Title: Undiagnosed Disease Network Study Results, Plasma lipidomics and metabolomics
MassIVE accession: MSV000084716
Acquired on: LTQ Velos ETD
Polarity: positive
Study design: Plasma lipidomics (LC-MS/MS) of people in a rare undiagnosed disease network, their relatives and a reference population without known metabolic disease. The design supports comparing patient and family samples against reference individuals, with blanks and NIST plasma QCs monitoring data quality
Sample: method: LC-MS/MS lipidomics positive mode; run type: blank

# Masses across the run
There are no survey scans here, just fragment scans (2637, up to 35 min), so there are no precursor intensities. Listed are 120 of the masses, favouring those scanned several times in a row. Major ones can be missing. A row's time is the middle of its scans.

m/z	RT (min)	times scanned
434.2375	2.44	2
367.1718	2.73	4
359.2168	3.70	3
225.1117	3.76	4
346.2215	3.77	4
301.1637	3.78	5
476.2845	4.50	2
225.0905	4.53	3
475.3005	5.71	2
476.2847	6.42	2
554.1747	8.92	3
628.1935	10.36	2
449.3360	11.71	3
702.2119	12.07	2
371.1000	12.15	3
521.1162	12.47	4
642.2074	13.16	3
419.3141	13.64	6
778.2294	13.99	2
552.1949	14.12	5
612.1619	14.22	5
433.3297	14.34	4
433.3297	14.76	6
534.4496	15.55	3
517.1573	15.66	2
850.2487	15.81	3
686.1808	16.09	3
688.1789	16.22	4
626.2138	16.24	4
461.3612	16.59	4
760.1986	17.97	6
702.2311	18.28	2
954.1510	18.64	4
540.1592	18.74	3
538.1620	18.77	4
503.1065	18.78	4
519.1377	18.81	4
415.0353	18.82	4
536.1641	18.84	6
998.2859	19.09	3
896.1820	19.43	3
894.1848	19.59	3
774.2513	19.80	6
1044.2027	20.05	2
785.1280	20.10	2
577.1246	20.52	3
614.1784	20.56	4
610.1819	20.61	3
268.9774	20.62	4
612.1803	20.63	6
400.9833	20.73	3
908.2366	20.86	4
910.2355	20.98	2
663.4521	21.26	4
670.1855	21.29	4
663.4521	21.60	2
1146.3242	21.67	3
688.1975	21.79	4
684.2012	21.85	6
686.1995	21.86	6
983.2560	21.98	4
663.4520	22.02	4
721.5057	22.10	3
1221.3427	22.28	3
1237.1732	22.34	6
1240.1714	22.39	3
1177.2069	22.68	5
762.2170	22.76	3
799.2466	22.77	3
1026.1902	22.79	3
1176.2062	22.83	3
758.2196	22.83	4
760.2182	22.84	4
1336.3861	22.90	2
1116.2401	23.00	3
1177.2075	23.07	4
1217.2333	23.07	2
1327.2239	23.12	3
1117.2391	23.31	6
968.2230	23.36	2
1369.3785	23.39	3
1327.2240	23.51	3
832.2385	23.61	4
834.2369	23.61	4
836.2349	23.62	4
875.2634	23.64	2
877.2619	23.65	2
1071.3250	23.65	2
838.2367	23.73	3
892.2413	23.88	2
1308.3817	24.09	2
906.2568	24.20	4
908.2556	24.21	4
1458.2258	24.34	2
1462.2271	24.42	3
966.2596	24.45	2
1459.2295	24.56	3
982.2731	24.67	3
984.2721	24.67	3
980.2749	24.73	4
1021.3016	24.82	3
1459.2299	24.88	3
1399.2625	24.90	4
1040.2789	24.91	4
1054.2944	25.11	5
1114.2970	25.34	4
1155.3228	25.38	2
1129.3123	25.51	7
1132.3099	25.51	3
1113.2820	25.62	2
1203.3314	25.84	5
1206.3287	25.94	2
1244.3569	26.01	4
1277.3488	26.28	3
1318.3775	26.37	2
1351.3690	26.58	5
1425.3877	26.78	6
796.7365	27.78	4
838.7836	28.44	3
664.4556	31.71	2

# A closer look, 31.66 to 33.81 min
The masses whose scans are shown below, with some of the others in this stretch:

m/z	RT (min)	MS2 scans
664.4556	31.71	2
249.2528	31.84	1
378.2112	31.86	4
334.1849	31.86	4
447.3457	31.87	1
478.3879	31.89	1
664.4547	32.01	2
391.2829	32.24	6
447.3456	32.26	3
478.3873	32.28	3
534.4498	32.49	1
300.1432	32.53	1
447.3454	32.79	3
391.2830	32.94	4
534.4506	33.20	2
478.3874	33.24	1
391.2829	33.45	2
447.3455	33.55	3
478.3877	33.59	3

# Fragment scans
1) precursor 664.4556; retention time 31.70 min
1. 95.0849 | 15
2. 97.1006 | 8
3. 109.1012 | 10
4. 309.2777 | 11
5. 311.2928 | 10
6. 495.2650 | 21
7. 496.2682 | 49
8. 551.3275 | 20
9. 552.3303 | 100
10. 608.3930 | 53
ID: Tentative composition C42H64O4P+. The selected precursor is its M+1 isotope peak.

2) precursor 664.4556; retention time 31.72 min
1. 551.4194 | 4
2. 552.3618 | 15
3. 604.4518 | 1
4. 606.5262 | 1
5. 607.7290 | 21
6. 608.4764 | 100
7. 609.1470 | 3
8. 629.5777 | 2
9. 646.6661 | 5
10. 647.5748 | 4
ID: Tentative composition C42H64O4P+. The selected precursor is its M+1 isotope peak.

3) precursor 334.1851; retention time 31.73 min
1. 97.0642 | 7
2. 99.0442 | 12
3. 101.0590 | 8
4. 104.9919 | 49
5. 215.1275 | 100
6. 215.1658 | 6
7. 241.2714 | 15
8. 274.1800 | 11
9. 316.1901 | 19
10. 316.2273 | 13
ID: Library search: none. No confident formula. Small ions: 99.0442 C5H7O2+, 97.0642 C6H9O+.

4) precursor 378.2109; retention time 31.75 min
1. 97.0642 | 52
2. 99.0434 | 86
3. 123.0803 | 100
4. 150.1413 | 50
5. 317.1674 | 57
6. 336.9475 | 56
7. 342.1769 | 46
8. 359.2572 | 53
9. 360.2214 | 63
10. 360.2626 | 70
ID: Tentative composition C17H32NO8+. This scan alone may not settle the call.

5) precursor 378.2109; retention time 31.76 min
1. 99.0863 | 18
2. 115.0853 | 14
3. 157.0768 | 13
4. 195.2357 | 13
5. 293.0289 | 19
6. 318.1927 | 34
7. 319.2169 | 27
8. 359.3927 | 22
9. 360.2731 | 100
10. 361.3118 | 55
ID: Tentative composition C17H32NO8+. This scan alone may not settle the call.

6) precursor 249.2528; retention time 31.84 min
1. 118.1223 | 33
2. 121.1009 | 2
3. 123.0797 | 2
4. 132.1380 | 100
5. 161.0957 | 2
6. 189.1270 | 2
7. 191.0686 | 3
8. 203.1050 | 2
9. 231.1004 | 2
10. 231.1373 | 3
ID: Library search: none. No confident formula. Small ions: 132.1380 C7H18NO+, 118.1223 C6H16NO+.

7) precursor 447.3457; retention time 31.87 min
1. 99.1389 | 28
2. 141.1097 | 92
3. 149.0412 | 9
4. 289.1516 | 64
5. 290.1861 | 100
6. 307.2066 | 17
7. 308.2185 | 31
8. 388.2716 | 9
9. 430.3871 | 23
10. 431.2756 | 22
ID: Tentative composition C28H47O4+. This scan alone may not settle the call. Some main peaks are unassigned, so the spectrum may be mixed.

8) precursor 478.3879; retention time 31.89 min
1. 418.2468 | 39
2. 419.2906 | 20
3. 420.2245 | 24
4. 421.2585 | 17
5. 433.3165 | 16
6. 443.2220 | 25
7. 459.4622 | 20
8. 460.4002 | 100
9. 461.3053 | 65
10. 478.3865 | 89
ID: Tentative composition C29H52NO4+. This scan alone may not settle the call. Some main peaks are unassigned, so the spectrum may be mixed.

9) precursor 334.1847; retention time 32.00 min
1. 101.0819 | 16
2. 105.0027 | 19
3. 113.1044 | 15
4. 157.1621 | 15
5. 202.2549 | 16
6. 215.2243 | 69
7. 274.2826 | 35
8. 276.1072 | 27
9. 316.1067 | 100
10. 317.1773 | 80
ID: Tentative composition C15H28NO7+. This scan alone may not settle the call.

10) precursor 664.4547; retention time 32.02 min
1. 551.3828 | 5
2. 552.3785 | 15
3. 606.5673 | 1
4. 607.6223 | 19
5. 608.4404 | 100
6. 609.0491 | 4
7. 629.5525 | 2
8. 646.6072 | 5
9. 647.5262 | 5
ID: Tentative composition C42H64O4P+. The selected precursor is its M+1 isotope peak.

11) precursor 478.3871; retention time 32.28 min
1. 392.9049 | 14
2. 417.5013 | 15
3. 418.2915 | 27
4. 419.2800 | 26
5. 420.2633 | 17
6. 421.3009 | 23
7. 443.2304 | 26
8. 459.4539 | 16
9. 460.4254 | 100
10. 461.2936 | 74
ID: Tentative composition C29H52NO4+. This scan alone may not settle the call.

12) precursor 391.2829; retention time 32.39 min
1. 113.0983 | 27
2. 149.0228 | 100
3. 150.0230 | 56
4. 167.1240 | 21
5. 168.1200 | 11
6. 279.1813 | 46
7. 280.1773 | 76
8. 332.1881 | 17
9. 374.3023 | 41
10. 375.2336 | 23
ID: Likely formula C24H38O4 ([M+H]+, ion C24H39O4+). Some main peaks are unassigned, so the spectrum may be mixed.

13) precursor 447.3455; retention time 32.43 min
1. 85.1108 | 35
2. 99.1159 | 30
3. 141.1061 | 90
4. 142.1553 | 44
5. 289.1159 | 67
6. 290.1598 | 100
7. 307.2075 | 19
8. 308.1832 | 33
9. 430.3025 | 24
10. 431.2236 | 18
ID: Tentative composition C28H47O4+. Some main peaks are unassigned, so the spectrum may be mixed.

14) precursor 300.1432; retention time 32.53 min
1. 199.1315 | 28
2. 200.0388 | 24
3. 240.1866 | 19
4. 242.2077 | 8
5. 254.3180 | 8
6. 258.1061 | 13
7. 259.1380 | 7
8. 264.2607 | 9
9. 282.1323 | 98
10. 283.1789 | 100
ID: Tentative composition C14H22NO6+.

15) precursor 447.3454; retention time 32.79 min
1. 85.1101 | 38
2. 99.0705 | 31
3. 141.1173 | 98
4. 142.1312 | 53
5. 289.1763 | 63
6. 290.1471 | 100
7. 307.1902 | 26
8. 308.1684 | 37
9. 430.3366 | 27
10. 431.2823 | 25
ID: Tentative composition C28H47O4+. Some main peaks are unassigned, so the spectrum may be mixed.

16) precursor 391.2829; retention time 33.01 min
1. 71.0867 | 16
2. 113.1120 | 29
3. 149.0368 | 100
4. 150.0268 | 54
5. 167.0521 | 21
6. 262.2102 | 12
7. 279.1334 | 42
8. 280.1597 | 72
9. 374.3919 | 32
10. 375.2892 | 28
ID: Tentative composition C24H39O4+. This scan alone may not settle the call. Some main peaks are unassigned, so the spectrum may be mixed.

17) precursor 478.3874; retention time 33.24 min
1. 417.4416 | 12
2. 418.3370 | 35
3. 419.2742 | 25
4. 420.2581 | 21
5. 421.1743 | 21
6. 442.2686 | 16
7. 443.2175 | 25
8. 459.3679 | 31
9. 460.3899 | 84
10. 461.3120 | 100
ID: Tentative composition C29H52NO4+. This scan alone may not settle the call. Some main peaks are unassigned, so the spectrum may be mixed.

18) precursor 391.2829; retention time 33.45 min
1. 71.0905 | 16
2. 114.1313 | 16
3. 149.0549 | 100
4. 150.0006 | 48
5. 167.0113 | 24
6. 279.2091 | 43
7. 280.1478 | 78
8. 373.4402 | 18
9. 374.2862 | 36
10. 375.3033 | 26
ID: Tentative composition C24H39O4+. Some main peaks are unassigned, so the spectrum may be mixed.

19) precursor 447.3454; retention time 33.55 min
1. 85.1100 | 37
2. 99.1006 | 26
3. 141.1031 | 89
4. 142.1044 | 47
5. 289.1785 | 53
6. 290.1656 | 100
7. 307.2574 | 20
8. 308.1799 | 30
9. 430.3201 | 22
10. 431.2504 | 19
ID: Tentative composition C28H47O4+. Some main peaks are unassigned, so the spectrum may be mixed.

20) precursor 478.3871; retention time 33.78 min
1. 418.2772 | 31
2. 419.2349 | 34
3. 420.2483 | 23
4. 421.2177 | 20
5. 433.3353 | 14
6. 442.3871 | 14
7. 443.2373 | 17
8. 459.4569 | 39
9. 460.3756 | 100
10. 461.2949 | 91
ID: Tentative composition C29H52NO4+.

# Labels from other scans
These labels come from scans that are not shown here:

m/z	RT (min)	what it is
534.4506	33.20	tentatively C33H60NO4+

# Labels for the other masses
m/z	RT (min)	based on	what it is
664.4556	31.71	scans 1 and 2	perhaps an isotope peak of C42H64O4P+
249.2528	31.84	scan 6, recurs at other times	unassigned (perhaps background, or a peak's tail)
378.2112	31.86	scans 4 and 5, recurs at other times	tentatively C17H32NO8+ (perhaps background, or a peak's tail)
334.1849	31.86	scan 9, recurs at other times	tentatively C15H28NO7+ (perhaps background, or a peak's tail)
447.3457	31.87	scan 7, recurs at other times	tentatively C28H47O4+ (the spectrum may be mixed) (perhaps background, or a peak's tail)
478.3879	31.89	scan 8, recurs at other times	tentatively C29H52NO4+ (the spectrum may be mixed) (perhaps background, or a peak's tail)
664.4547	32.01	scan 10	perhaps an isotope peak of C42H64O4P+
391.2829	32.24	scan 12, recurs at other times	probably C24H38O4 [M+H]+ (the spectrum may be mixed) (perhaps background, or a peak's tail)
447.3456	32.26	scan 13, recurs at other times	tentatively C28H47O4+ (the spectrum may be mixed) (perhaps background, or a peak's tail)
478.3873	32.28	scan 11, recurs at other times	tentatively C29H52NO4+ (perhaps background, or a peak's tail)
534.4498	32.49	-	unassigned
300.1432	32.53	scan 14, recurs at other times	tentatively C14H22NO6+ (perhaps background, or a peak's tail)
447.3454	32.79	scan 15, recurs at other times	tentatively C28H47O4+ (the spectrum may be mixed) (perhaps background, or a peak's tail)
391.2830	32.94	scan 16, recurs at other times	tentatively C24H39O4+ (the spectrum may be mixed) (perhaps background, or a peak's tail)
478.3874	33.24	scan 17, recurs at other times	tentatively C29H52NO4+ (the spectrum may be mixed) (perhaps background, or a peak's tail)
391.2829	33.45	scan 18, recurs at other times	tentatively C24H39O4+ (the spectrum may be mixed) (perhaps background, or a peak's tail)
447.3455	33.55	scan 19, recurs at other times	tentatively C28H47O4+ (the spectrum may be mixed) (perhaps background, or a peak's tail)
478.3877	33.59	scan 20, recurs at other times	tentatively C29H52NO4+ (perhaps background, or a peak's tail)